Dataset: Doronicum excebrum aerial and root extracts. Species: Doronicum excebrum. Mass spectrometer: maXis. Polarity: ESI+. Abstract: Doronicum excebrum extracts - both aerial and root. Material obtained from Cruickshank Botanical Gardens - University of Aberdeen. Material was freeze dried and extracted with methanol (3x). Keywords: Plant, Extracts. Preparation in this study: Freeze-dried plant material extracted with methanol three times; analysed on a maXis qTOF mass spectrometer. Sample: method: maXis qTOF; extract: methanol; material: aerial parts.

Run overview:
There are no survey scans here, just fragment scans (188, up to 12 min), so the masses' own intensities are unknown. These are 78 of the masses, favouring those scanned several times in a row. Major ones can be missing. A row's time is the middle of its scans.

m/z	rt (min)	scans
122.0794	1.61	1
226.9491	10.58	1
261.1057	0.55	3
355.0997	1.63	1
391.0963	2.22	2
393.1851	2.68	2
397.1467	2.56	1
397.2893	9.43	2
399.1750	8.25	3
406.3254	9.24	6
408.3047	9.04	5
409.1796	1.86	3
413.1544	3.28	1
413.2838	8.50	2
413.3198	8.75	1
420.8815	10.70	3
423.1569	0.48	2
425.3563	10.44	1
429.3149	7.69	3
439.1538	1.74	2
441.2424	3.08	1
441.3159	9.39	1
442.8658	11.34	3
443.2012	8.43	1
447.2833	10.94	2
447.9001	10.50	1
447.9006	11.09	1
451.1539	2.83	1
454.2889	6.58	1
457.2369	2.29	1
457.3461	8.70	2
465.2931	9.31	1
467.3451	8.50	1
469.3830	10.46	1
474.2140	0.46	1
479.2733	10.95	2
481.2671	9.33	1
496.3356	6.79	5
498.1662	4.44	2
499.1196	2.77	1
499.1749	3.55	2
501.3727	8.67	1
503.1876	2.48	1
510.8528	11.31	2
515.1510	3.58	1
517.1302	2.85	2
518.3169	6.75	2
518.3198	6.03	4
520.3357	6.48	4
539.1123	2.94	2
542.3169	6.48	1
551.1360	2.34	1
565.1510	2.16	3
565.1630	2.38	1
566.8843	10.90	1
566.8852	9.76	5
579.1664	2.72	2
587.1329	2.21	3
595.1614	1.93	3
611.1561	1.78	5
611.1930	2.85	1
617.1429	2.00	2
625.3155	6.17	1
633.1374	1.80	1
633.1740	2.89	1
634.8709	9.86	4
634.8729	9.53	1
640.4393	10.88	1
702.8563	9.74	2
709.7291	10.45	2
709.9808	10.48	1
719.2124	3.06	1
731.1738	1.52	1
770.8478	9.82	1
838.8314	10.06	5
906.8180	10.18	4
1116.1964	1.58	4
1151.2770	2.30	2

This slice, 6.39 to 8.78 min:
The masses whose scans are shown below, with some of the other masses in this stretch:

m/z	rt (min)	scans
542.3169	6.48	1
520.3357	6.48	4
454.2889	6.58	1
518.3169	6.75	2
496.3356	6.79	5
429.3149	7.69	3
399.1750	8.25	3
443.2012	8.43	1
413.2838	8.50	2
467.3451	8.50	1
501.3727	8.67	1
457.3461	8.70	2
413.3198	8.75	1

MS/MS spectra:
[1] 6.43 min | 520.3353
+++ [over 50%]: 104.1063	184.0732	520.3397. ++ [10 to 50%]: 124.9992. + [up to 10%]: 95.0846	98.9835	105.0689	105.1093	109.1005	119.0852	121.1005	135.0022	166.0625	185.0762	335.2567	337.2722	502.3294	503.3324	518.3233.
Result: [M+H]+ of LPC 18:2, C26H50NO7P (rule-based lipid annotation).
Peak assignments:
104.1063 C5H14NO+
124.9992 C2H6O4P+
166.0625 C5H13NO3P+
184.0732 C5H15NO4P+
502.3294 C26H49NO6P+ (H2O lost)
520.3397 C26H51NO7P+ precursor

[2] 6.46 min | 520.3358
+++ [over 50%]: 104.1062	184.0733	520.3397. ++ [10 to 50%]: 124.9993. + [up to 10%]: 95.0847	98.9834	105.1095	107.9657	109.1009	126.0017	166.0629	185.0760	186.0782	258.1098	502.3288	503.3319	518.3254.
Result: [M+H]+ of LPC 18:2, C26H50NO7P (rule-based lipid annotation). The chain is known only by its carbons and double bonds.
Peak assignments:
104.1062 C5H14NO+
124.9993 C2H6O4P+
166.0629 C5H13NO3P+
184.0733 C5H15NO4P+
502.3288 C26H49NO6P+ (H2O lost)
520.3397 C26H51NO7P+ precursor

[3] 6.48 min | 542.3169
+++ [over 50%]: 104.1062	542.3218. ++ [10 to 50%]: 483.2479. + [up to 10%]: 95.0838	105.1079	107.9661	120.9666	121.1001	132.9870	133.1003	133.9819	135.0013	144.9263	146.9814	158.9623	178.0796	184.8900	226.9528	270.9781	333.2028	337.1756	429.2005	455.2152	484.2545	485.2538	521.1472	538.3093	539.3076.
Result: Elutes with scan 1, and together they fit one molecule, C26H50NO7P, as [M+H]+ there and [M+Na]+ here. A weak lead: LPC 18:2, C26H50NO7P, [M+Na]+. (p = 0.66).
Peak assignments:
104.1062 C5H14NO+
146.9814 C2H5NaO4P+
483.2479 C23H41NaO7P+ (C3H9N lost)
542.3218 C26H50NNaO7P+ precursor

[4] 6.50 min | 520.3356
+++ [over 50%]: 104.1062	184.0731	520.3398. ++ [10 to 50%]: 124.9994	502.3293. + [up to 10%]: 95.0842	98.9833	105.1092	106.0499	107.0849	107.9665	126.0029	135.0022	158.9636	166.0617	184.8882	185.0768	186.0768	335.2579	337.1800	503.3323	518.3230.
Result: Lipid: LPC 18:2 (C26H50NO7P, [M+H]+).
Peak assignments:
104.1062 C5H14NO+
124.9994 C2H6O4P+
184.0731 C5H15NO4P+
502.3293 C26H49NO6P+ (H2O lost)
520.3398 C26H51NO7P+ precursor

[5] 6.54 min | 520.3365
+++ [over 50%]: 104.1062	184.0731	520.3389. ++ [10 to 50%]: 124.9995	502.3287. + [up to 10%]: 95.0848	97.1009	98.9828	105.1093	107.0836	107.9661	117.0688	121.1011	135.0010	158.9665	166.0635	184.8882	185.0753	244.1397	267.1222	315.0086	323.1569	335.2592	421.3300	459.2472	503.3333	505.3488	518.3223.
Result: LPC 18:2, C26H50NO7P, [M+H]+; lysophosphatidylcholine by its class-specific fragments.
Peak assignments:
104.1062 C5H14NO+
124.9995 C2H6O4P+
184.0731 C5H15NO4P+
502.3287 C26H49NO6P+ (H2O lost)
520.3389 C26H51NO7P+ precursor

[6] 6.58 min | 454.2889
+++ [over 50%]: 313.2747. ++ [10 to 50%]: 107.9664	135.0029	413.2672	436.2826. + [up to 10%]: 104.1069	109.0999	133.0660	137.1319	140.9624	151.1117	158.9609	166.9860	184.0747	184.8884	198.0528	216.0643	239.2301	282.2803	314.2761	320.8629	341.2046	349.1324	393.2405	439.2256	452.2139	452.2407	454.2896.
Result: Ion formula C21H45NO7P+; adduct and structure open.

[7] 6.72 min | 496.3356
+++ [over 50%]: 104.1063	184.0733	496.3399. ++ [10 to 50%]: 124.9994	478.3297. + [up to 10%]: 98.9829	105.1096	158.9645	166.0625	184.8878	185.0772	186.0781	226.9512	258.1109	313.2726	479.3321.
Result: lysophosphatidylcholine; LPC 16:0; C24H50NO7P; [M+H]+.
Peak assignments:
104.1063 C5H14NO+
124.9994 C2H6O4P+
184.0733 C5H15NO4P+
478.3297 C24H49NO6P+ (H2O lost)
496.3399 C24H51NO7P+ precursor

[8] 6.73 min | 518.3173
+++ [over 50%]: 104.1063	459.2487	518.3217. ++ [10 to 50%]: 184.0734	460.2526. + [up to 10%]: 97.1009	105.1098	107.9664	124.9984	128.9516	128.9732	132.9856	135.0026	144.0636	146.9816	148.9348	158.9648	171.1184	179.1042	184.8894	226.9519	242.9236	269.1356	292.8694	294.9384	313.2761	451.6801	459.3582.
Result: Comes out with scan 7, and together they fit one molecule, C24H50NO7P, as [M+H]+ there and [M+Na]+ here. Level 3: C24H50NO7P | [M+Na]+ | LPC 16:0 or isomer.
Peak assignments:
104.1063 C5H14NO+
146.9816 C2H5NaO4P+
459.2487 C21H41NaO7P+ (C3H9N lost)
518.3217 C24H50NNaO7P+ precursor

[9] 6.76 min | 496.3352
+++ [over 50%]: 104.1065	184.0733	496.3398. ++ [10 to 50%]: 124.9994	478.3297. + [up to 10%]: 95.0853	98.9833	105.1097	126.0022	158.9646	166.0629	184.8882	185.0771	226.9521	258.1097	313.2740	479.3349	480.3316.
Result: lysophosphatidylcholine; LPC 16:0; C24H50NO7P; [M+H]+. The spectrum gives chain length, not branching or attachment site.
Peak assignments:
98.9833 H4O4P+
104.1065 C5H14NO+
124.9994 C2H6O4P+
184.0733 C5H15NO4P+
478.3297 C24H49NO6P+ (H2O lost)
496.3398 C24H51NO7P+ precursor

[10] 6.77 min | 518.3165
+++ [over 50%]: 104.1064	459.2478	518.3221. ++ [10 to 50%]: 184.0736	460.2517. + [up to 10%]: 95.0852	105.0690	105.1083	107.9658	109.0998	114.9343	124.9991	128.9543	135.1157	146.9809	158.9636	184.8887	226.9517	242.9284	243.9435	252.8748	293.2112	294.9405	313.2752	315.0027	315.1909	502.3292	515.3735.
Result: Appears at about the same time as scan 7, and the two masses fit one molecule, C24H50NO7P, as [M+H]+ there and [M+Na]+ here. Level 3: C24H50NO7P | [M+Na]+ | LPC 16:0 or isomer.
Peak assignments:
95.0852 C7H11+
104.1064 C5H14NO+
146.9809 C2H5NaO4P+
459.2478 C21H41NaO7P+ (C3H9N lost)
518.3221 C24H50NNaO7P+ precursor

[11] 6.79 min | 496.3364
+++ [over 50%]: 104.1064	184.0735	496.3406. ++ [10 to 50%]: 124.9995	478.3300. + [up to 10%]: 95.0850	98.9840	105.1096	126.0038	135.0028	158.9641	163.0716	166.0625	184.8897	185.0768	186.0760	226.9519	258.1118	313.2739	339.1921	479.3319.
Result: Lipid: LPC 16:0 (C24H50NO7P, [M+H]+).
Peak assignments:
98.9840 H4O4P+
104.1064 C5H14NO+
124.9995 C2H6O4P+
184.0735 C5H15NO4P+
478.3300 C24H49NO6P+ (H2O lost)
496.3406 C24H51NO7P+ precursor

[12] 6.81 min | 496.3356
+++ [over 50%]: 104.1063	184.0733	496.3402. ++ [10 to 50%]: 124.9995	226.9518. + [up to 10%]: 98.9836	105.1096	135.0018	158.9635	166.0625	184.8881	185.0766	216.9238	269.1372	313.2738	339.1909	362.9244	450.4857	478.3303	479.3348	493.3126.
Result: Lipid: LPC 16:0 (C24H50NO7P, [M+H]+). The spectrum gives chain length, not branching or attachment site.
Peak assignments:
104.1063 C5H14NO+
124.9995 C2H6O4P+
184.0733 C5H15NO4P+
496.3402 C24H51NO7P+ precursor

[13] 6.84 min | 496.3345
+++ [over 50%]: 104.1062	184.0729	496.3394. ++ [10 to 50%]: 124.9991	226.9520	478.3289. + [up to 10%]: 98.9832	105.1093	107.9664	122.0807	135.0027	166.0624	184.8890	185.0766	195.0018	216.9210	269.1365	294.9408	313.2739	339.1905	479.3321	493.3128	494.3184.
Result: lysophosphatidylcholine; LPC 16:0; C24H50NO7P; [M+H]+. Branching and the place of the chain on the backbone are not determined.
Peak assignments:
98.9832 H4O4P+
104.1062 C5H14NO+
124.9991 C2H6O4P+
184.0729 C5H15NO4P+
478.3289 C24H49NO6P+ (H2O lost)
496.3394 C24H51NO7P+ precursor

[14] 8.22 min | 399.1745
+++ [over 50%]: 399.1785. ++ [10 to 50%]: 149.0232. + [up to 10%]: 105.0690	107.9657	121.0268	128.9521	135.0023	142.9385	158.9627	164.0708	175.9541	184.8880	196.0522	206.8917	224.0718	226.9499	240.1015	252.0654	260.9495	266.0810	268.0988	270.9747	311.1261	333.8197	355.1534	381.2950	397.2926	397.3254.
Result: Best ion formula, uncertain: C21H28NaO6+.

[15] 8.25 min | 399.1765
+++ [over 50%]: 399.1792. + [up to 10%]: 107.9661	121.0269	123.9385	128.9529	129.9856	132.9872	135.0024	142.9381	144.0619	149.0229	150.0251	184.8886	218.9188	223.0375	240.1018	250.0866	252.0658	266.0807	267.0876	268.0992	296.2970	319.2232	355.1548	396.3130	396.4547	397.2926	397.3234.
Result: Best ion formula, uncertain: C23H27O6+.

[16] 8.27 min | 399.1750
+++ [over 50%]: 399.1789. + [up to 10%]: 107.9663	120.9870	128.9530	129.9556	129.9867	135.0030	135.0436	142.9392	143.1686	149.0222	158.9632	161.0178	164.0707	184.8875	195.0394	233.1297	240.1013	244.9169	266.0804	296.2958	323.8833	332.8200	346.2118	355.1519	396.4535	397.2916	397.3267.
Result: Best ion formula, uncertain: C21H28NaO6+.

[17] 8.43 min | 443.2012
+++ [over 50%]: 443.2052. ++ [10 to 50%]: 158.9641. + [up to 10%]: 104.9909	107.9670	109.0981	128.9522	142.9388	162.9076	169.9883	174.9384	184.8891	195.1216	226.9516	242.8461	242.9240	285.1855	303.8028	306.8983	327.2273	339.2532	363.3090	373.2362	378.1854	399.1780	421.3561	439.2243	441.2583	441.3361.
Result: Not annotated.

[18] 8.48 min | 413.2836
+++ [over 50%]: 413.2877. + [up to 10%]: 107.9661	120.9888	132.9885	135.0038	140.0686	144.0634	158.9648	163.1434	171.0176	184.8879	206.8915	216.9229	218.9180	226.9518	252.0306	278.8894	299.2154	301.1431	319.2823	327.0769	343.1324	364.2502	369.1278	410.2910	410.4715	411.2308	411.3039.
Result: Fragments with one fitting formula: 163.1434 C7H19N2O2+.

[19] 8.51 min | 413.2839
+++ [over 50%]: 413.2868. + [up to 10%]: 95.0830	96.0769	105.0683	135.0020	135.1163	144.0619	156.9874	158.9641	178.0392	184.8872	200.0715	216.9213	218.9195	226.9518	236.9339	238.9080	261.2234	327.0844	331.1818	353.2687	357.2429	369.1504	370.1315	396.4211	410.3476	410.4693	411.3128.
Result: Fragments with one fitting formula: 135.1163 C10H15+.

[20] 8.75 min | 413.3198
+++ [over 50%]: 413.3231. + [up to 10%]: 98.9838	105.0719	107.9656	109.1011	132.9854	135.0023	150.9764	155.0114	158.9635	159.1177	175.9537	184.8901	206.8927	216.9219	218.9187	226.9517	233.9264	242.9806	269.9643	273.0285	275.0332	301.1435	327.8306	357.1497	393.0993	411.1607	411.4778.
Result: Fragments with one fitting formula: 109.1011 C8H13+.

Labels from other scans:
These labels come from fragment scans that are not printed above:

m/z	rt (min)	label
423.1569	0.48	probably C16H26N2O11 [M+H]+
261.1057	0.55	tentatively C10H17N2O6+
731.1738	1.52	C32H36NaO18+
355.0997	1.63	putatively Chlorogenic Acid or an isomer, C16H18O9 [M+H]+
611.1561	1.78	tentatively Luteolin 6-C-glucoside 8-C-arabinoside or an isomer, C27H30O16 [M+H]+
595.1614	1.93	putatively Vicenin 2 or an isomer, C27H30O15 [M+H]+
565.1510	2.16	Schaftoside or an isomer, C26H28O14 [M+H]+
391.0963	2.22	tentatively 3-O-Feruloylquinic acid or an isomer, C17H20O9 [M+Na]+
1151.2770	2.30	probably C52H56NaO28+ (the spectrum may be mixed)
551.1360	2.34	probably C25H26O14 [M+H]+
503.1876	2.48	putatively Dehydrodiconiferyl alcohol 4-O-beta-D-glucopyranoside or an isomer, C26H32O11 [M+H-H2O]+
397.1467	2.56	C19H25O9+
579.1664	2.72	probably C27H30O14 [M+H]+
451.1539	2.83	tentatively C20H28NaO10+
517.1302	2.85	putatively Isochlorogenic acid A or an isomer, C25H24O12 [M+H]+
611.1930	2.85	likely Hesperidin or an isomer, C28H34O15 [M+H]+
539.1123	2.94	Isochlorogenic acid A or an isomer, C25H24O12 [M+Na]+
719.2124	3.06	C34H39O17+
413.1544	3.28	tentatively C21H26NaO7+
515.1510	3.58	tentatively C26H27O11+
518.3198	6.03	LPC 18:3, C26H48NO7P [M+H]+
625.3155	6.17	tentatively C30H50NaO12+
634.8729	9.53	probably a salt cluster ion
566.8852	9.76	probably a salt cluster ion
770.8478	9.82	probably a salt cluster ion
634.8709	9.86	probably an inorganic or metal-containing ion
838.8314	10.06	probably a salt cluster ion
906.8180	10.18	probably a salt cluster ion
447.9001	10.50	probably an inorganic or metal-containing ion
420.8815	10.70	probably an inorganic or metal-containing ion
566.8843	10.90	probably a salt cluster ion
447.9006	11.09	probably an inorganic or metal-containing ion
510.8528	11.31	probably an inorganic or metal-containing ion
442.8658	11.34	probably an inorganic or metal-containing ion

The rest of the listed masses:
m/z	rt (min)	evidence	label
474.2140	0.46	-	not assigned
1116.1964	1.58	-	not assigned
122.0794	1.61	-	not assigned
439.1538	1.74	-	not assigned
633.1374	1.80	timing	probably [M+Na]+ of the molecule that gives 611.1561 (tentatively Luteolin 6-C-glucoside 8-C-arabinoside or an isomer)
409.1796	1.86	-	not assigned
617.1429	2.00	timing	probably [M+Na]+ of the molecule that gives 595.1614 (putatively Vicenin 2 or an isomer)
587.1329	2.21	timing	probably [M+Na]+ of the molecule that gives 565.1510 (Schaftoside or an isomer)
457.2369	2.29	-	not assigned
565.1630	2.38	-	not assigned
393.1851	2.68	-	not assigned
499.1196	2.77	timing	probably [M+H-H2O]+ of the molecule that gives 517.1302 (putatively Isochlorogenic acid A or an isomer)
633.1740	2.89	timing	probably [M+Na]+ of the molecule that gives 611.1930 (likely Hesperidin or an isomer)
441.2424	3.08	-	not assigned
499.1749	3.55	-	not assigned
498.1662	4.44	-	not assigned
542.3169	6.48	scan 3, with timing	probably [M+Na]+ of the molecule that gives 520.3357 (LPC 18:2)
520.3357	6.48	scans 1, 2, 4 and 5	LPC 18:2, C26H50NO7P [M+H]+
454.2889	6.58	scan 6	probably C21H45NO7P+
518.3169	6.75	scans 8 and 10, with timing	probably [M+Na]+ of the molecule that gives 496.3356 (LPC 16:0)
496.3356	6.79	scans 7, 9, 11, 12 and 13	LPC 16:0, C24H50NO7P [M+H]+
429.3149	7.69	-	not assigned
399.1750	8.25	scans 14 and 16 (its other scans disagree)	tentatively C21H28NaO6+
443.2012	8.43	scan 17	not assigned
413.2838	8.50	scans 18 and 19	not assigned
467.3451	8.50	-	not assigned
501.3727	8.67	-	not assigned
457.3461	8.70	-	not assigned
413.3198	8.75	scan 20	not assigned
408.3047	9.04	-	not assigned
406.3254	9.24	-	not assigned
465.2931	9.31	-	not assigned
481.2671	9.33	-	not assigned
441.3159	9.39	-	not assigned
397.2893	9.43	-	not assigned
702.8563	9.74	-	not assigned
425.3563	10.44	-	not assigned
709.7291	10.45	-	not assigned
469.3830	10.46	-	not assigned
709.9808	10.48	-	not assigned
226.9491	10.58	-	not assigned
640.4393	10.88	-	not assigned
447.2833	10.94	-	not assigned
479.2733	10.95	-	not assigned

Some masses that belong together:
- At 1.78 min, 2 masses probably come from one molecule, tentatively Luteolin 6-C-glucoside 8-C-arabinoside or an isomer (C27H30O16): 611.1561 [M+H]+ and 633.1374 [M+Na]+.
- At 1.93 min, 2 masses probably come from one molecule, putatively Vicenin 2 or an isomer (C27H30O15): 595.1614 [M+H]+ and 617.1429 [M+Na]+.
- At 2.16 min, 2 masses probably come from one molecule, Schaftoside or an isomer (C26H28O14): 565.1510 [M+H]+ and 587.1329 [M+Na]+.
- At 2.85 min, 2 masses probably come from one molecule, putatively Isochlorogenic acid A or an isomer (C25H24O12): 517.1302 [M+H]+ and 499.1196 [M+H-H2O]+.
- At 2.85 min, 2 masses probably come from one molecule, likely Hesperidin or an isomer (C28H34O15): 611.1930 [M+H]+ and 633.1740 [M+Na]+.
- At 6.48 min, 2 masses probably come from one molecule, LPC 18:2 (C26H50NO7P): 520.3357 [M+H]+ and 542.3169 [M+Na]+.
- At 6.79 min, 2 masses probably come from one molecule, LPC 16:0 (C24H50NO7P): 496.3356 [M+H]+ and 518.3169 [M+Na]+.